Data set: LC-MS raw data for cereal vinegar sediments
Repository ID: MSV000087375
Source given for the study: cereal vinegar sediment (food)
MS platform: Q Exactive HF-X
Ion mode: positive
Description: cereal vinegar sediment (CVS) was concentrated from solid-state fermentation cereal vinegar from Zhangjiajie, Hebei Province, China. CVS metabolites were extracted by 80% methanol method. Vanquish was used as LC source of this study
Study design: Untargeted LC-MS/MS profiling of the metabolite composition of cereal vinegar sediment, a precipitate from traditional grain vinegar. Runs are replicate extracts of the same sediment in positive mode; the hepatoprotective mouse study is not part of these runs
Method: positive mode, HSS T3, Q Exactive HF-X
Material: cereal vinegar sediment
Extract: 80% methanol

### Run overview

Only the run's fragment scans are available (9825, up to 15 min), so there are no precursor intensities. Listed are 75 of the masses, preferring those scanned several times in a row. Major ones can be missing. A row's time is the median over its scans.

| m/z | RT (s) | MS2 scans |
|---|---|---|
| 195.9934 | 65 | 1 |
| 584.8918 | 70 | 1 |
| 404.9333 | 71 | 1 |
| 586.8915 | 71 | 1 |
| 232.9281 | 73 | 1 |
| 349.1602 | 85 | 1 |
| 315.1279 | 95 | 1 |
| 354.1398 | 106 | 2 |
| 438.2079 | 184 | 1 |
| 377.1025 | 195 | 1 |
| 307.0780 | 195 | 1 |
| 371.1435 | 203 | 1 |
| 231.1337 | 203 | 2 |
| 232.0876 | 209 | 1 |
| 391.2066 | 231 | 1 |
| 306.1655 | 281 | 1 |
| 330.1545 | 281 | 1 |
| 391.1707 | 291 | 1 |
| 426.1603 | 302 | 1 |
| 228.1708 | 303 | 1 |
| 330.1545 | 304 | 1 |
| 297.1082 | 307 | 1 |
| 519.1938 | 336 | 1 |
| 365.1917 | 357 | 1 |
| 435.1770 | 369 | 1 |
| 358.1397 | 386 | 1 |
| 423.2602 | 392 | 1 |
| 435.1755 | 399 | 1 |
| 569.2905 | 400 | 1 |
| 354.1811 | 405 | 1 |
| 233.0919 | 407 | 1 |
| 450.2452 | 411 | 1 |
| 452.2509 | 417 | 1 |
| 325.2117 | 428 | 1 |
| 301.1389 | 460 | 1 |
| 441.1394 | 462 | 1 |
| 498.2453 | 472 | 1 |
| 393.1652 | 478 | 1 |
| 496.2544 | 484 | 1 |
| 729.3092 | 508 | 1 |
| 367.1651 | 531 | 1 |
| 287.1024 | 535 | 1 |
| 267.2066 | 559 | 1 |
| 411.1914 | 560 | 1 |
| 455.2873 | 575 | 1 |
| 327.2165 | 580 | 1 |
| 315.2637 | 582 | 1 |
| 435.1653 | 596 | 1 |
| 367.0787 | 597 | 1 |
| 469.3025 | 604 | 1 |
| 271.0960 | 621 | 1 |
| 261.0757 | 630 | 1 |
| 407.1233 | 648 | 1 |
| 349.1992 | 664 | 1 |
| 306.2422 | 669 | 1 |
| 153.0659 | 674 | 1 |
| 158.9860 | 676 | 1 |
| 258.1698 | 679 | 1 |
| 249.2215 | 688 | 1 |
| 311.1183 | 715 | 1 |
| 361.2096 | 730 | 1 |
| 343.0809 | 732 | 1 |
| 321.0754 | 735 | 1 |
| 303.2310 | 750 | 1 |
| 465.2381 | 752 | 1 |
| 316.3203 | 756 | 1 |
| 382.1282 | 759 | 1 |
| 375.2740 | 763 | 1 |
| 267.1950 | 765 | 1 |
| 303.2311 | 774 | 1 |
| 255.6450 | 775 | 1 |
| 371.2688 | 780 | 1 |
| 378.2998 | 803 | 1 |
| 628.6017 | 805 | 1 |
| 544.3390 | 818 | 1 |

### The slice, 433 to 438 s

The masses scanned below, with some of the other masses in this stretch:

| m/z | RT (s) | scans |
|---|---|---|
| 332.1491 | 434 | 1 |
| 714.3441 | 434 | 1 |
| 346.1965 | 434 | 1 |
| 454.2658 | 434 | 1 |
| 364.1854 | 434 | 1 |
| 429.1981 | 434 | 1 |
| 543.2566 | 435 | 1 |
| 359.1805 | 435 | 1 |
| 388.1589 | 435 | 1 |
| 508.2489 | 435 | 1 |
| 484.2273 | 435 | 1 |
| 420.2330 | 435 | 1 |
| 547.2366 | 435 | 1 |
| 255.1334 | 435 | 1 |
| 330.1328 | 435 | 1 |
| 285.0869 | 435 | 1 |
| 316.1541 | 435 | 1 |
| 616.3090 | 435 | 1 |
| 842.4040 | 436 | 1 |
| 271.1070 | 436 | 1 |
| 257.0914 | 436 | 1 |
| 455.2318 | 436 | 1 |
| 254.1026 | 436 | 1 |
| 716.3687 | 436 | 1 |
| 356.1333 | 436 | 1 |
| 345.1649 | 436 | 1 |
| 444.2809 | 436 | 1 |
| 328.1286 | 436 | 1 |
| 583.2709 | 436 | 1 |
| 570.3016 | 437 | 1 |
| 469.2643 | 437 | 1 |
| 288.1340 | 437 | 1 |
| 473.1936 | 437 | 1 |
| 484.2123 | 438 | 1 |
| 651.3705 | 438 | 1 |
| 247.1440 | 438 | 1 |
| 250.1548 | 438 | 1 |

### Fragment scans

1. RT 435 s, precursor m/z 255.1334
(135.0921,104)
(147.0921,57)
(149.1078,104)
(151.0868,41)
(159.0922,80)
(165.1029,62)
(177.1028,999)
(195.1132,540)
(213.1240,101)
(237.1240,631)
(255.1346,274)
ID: Composition C12H19N2O4+; not identified further.
Peak assignments: 255.1346 precursor; 237.1240 C12H17N2O3+ (H2O lost); 213.1240 C10H17N2O3+ (C2H2O lost); 195.1132 C10H15N2O2+ (C2H4O2 lost); 177.1028 C10H13N2O+ (C2H6O3 lost); 165.1029 C9H13N2O+ (C3H6O3 lost); 159.0922 C10H11N2+; 151.0868 C8H11N2O+; 149.1078 C9H13N2+; 147.0921 C9H11N2+; 135.0921 C8H11N2+

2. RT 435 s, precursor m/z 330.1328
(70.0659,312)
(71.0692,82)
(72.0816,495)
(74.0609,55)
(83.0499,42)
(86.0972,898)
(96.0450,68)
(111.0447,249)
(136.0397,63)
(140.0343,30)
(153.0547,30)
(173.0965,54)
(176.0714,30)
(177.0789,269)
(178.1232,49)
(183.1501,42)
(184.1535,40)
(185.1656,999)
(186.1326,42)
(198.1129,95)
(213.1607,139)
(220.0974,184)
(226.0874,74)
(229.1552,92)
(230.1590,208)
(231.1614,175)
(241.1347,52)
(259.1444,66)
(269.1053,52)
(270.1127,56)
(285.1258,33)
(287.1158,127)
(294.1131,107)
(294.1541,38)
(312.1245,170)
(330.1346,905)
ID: Precursor loses H2O to 312.1245, 2 H2O to 294.1131. Low-mass fragments fit 111.0447 C6H7O2+, 96.0450 C5H6NO+, 86.0972 C5H12N+, 74.0609 C3H8NO+, 72.0816 C4H10N+, 70.0659 C4H8N+. Commonly read as 86.0972 (leucine or isoleucine immonium), 70.0659 (proline immonium), though other structures fit.

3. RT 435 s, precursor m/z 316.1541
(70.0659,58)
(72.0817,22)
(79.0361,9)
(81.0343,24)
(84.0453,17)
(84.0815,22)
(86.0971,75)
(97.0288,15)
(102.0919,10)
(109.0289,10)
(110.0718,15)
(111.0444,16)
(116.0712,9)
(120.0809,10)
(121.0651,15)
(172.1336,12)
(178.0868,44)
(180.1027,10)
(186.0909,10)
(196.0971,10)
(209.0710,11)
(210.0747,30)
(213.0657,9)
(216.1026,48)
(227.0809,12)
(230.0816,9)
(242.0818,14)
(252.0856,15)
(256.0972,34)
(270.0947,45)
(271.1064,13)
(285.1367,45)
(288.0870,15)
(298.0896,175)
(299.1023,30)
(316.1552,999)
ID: Best ion formula, uncertain: C18H22NO4+. The call may need more than this one scan.
Peak assignments: 316.1552 precursor; 285.1367 C17H19NO3+•; 256.0972 C15H14NO3+ (C3H8O lost); 242.0818 C14H12NO3+ (C4H10O lost); 230.0816 C13H12NO3+ (C5H10O lost); 216.1026 C13H14NO2+; 196.0971 C10H14NO3+; 180.1027 C10H14NO2+; 178.0868 C10H12NO2+; 121.0651 C8H9O+; 120.0809 C8H10N+; 116.0712 C5H10NO2+; 111.0444 C6H7O2+; 109.0289 C6H5O2+; 102.0919 C5H12NO+; 97.0288 C5H5O2+; 86.0971 C5H12N+; 84.0815 C5H10N+; 84.0453 C4H6NO+; 81.0343 C5H5O+; 72.0817 C4H10N+; 70.0659 C4H8N+

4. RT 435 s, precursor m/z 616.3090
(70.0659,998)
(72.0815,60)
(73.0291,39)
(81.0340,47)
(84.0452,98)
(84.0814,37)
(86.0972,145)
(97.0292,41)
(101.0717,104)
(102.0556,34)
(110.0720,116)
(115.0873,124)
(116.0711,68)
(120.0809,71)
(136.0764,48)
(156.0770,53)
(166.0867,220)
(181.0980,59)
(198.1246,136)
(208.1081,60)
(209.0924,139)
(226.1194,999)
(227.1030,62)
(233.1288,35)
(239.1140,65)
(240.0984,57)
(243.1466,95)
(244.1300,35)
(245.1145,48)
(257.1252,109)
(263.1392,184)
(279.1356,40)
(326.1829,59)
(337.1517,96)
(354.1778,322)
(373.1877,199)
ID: Tentatively NC(=O)CCC(NC(=O)C1CCCN1)C(=O)NC(CCC(N)=O)C(=O)N1CCCC1C(=O)NC(Cc1ccccc1)C(=O)O or a related isomer (C29H41N7O8, [M+H]+). Class: Polypeptides.
Peak assignments: 354.1778 C15H24N5O5+; 337.1517 C15H21N4O5+; 245.1145 C10H17N2O5+; 243.1466 C10H19N4O3+; 240.0984 C10H14N3O4+; 227.1030 C10H15N2O4+; 226.1194 C10H16N3O3+; 209.0924 C10H13N2O3+; 208.1081 C10H14N3O2+; 198.1246 C9H16N3O2+; 181.0980 C9H13N2O2+; 166.0867 C9H12NO2+; 156.0770 C6H10N3O2+; 136.0764 C8H10NO+; 120.0809 C8H10N+; 116.0711 C5H10NO2+; 115.0873 C5H11N2O+; 110.0720 C5H8N3+; 101.0717 C4H9N2O+; 97.0292 C5H5O2+; 86.0972 C5H12N+; 84.0452 C4H6NO+; 81.0340 C5H5O+; 72.0815 C4H10N+; 70.0659 C4H8N+

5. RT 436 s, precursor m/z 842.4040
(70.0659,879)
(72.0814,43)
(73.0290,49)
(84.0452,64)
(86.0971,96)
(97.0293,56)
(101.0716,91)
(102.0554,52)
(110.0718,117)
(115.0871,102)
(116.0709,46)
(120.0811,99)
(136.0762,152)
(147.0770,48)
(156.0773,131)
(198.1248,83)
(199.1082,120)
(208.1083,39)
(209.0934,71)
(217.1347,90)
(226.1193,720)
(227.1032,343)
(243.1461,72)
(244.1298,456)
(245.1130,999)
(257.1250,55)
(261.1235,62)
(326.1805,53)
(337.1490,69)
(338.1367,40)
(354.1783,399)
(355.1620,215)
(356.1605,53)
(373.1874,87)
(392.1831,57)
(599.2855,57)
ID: Low-mass fragments fit 156.0773 C6H10N3O2+, 136.0762 C8H10NO+, 120.0811 C8H10N+, 115.0871 C5H11N2O+, 110.0718 C5H8N3+, 102.0554 C4H8NO2+, 101.0716 C4H9N2O+, 97.0293 C5H5O2+, 86.0971 C5H12N+, 84.0452 C4H6NO+, 70.0659 C4H8N+. Commonly read as 136.0762 (tyrosine immonium), 70.0659 (proline immonium), though other structures fit.

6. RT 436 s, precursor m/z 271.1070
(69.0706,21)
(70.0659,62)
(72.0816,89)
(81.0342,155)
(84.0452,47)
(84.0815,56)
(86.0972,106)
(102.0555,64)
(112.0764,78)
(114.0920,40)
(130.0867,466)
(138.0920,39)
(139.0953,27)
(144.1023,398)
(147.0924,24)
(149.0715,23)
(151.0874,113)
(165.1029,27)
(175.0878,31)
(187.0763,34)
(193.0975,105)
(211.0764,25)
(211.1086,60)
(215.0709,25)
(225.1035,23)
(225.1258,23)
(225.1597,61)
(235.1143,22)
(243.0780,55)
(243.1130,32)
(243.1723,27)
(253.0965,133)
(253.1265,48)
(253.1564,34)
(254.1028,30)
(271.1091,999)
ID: Best ion formula, uncertain: C15H15N2O3+. This ion alone may not settle the call.

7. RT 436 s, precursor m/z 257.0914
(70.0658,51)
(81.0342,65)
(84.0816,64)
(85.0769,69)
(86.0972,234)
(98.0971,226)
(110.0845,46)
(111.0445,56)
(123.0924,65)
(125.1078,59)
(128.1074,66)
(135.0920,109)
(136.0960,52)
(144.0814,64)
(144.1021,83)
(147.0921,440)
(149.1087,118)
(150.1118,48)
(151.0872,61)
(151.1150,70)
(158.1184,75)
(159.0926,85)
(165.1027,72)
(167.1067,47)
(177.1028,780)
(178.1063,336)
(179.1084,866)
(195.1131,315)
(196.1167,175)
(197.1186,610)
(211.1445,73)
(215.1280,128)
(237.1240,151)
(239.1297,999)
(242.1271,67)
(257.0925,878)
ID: Low-mass fragments fit 165.1027 C9H13N2O+, 159.0926 C10H11N2+, 151.0872 C8H11N2O+, 149.1087 C9H13N2+, 147.0921 C9H11N2+, 144.0814 C10H10N+, 135.0920 C8H11N2+, 123.0924 C7H11N2+, 111.0445 C6H7O2+, 98.0971 C6H12N+, 86.0972 C5H12N+, 85.0769 C4H9N2+, 84.0816 C5H10N+, 81.0342 C5H5O+, 70.0658 C4H8N+. Commonly read as 86.0972 (leucine or isoleucine immonium), though other structures fit.

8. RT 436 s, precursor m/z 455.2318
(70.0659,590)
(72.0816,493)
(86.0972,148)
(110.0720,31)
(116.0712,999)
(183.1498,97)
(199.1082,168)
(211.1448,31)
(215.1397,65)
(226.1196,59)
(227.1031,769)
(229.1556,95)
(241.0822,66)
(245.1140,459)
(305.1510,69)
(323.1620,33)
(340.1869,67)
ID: Low-mass fragments fit 116.0712 C5H10NO2+, 86.0972 C5H12N+, 72.0816 C4H10N+, 70.0659 C4H8N+. Commonly read as 70.0659 (proline immonium), though other structures fit. Tentative formulas, best first: C21H35N4O5S+ 0.21.

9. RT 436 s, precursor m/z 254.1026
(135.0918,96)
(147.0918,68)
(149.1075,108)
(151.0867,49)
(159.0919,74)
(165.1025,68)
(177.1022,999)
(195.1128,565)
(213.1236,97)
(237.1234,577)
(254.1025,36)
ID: Best ion formula, uncertain: C12H16NO5+. A better scan would help confirm this. Some main peaks are unassigned, so the spectrum may be mixed.

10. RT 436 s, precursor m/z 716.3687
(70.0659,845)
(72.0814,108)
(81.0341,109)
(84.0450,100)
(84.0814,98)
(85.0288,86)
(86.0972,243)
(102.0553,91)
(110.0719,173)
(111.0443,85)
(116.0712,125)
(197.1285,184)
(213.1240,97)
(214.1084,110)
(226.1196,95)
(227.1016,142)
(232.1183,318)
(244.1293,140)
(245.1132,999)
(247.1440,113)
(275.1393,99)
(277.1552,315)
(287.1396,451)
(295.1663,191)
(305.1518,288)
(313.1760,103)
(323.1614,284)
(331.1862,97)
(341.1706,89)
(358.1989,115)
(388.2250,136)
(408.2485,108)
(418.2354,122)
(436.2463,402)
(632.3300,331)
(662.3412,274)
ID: Precursor loses 3 H2O to 662.3412. Low-mass fragments fit 116.0712 C5H10NO2+, 111.0443 C6H7O2+, 110.0719 C5H8N3+, 102.0553 C4H8NO2+, 86.0972 C5H12N+, 85.0288 C4H5O2+, 84.0814 C5H10N+, 84.0450 C4H6NO+, 81.0341 C5H5O+, 72.0814 C4H10N+, 70.0659 C4H8N+. Commonly read as 110.0719 (histidine immonium), 86.0972 (leucine or isoleucine immonium), 70.0659 (proline immonium), though other structures fit.

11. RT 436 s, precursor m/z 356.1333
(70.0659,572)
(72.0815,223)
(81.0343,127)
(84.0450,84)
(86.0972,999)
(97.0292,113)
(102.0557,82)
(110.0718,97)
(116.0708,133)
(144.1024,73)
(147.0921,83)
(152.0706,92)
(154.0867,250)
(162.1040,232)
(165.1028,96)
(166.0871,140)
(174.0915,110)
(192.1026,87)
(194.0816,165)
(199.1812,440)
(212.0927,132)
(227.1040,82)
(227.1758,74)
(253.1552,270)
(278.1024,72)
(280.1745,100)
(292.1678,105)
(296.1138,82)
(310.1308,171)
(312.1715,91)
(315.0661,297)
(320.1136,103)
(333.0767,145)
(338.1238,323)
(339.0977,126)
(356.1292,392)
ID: Best ion formula, uncertain: C16H22NO8+.
Peak assignments: 338.1238 C16H20NO7+ (H2O lost); 320.1136 C16H18NO6+ (2 H2O lost); 310.1308 C15H20NO6+ (CH2O2 lost); 296.1138 C14H18NO6+ (C2H4O2 lost); 278.1024 C14H16NO5+ (C2H6O3 lost); 212.0927 C10H14NO4+; 194.0816 C10H12NO3+; 192.1026 C11H14NO2+; 174.0915 C11H12NO+; 166.0871 C9H12NO2+; 162.1040 C11H14O+•; 154.0867 C8H12NO2+; 152.0706 C8H10NO2+; 144.1024 C7H14NO2+; 116.0708 C5H10NO2+; 102.0557 C4H8NO2+; 97.0292 C5H5O2+; 86.0972 C5H12N+; 84.0450 C4H6NO+; 81.0343 C5H5O+; 72.0815 C4H10N+; 70.0659 C4H8N+

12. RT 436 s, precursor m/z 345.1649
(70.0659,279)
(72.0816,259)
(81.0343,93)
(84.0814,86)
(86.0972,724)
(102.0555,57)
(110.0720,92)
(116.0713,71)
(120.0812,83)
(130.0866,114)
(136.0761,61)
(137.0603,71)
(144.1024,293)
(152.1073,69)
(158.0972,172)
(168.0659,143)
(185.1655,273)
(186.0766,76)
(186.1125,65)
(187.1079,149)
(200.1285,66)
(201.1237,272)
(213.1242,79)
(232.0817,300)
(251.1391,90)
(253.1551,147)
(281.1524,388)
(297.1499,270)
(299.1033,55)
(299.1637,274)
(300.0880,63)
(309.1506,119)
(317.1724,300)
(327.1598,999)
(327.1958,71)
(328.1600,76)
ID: Precursor loses CO to 317.1724. Low-mass fragments fit 158.0972 C11H12N+, 144.1024 C7H14NO2+, 136.0761 C8H10NO+, 130.0866 C6H12NO2+, 120.0812 C8H10N+, 116.0713 C5H10NO2+, 110.0720 C5H8N3+, 102.0555 C4H8NO2+, 86.0972 C5H12N+, 84.0814 C5H10N+, 81.0343 C5H5O+, 72.0816 C4H10N+, 70.0659 C4H8N+. Commonly read as 86.0972 (leucine or isoleucine immonium), 70.0659 (proline immonium), though other structures fit.

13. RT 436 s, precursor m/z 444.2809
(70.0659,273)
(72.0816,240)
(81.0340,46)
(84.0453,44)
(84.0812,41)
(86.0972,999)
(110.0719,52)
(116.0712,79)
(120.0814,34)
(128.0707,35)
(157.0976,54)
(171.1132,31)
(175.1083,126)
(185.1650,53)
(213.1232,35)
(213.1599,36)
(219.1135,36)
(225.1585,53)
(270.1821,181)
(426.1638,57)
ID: Low-mass fragments fit 157.0976 C7H13N2O2+, 116.0712 C5H10NO2+, 110.0719 C5H8N3+, 86.0972 C5H12N+, 72.0816 C4H10N+, 70.0659 C4H8N+. Commonly read as 86.0972 (leucine or isoleucine immonium), 70.0659 (proline immonium), though other structures fit.

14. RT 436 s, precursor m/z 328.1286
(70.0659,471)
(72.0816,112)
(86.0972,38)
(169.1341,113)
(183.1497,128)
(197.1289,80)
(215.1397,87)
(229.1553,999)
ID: Low-mass fragments fit 169.1341 C9H17N2O+, 72.0816 C4H10N+, 70.0659 C4H8N+. Commonly read as 70.0659 (proline immonium), though other structures fit.

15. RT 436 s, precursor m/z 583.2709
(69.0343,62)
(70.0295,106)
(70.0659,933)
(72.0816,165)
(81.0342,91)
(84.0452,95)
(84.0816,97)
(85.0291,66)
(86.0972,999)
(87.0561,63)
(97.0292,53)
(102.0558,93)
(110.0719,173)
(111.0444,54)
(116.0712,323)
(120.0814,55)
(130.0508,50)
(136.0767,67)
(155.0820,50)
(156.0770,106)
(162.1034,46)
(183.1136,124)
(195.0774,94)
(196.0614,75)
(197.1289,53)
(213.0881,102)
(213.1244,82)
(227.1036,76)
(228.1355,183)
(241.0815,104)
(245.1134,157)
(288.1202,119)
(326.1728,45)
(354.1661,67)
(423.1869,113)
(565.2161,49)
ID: Best ion formula, uncertain: C25H39N6O10+.
Peak assignments: 326.1728 C15H24N3O5+; 288.1202 C11H18N3O6+; 241.0815 C8H11N5O4+•; 228.1355 C10H18N3O3+; 227.1036 C10H15N2O4+; 213.1244 C10H17N2O3+; 213.0881 C9H13N2O4+; 197.1289 C10H17N2O2+; 196.0614 C9H10NO4+; 195.0774 C9H11N2O3+; 183.1136 C9H15N2O2+; 162.1034 C9H12N3+; 156.0770 C6H10N3O2+; 155.0820 C7H11N2O2+; 136.0767 C8H10NO+; 130.0508 C5H8NO3+; 120.0814 C8H10N+; 116.0712 C5H10NO2+; 111.0444 C6H7O2+; 110.0719 C5H8N3+; 102.0558 C4H8NO2+; 97.0292 C5H5O2+; 87.0561 C3H7N2O+; 86.0972 C5H12N+; 85.0291 C4H5O2+; 84.0816 C5H10N+; 84.0452 C4H6NO+; 81.0342 C5H5O+; 72.0816 C4H10N+; 70.0659 C4H8N+; 70.0295 C3H4NO+; 69.0343 C4H5O+

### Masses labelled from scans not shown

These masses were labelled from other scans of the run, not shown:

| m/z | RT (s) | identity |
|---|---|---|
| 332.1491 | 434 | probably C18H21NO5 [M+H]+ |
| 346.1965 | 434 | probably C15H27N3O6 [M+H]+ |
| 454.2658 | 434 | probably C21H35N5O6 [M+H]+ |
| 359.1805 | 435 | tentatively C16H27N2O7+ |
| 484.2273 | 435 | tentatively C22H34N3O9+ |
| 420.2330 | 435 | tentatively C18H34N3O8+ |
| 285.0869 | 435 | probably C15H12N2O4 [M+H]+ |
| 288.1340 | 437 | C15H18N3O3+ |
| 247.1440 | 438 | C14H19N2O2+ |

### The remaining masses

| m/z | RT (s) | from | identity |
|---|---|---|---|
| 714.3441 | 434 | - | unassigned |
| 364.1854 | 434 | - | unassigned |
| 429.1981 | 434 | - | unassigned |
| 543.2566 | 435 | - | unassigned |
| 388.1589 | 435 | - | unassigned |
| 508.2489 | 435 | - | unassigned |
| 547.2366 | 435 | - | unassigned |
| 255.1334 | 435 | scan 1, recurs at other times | C12H19N2O4+ (perhaps background, or a peak's tail) |
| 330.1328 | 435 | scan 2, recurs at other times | unassigned (perhaps background, or a peak's tail) |
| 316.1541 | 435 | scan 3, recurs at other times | tentatively C18H22NO4+ (perhaps background, or a peak's tail) |
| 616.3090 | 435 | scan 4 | tentatively NC(=O)CCC(NC(=O)C1CCCN1)C(=O)NC(CCC(N)=O)C(=O)N1CCCC1C(=O)NC(Cc1ccccc1)C(=O)O or an isomer, C29H41N7O8 [M+H]+ |
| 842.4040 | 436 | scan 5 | unassigned |
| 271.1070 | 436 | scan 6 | tentatively C15H15N2O3+ |
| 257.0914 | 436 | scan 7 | unassigned |
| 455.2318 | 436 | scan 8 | unassigned |
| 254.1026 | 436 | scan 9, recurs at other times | tentatively C12H16NO5+ (the spectrum may be mixed) (perhaps background, or a peak's tail) |
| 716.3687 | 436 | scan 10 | unassigned |
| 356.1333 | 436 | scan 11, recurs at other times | tentatively C16H22NO8+ (perhaps background, or a peak's tail) |
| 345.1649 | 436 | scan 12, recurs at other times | unassigned (perhaps background, or a peak's tail) |
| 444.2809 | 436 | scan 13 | unassigned |
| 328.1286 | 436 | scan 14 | unassigned |
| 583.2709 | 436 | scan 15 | tentatively C25H39N6O10+ |
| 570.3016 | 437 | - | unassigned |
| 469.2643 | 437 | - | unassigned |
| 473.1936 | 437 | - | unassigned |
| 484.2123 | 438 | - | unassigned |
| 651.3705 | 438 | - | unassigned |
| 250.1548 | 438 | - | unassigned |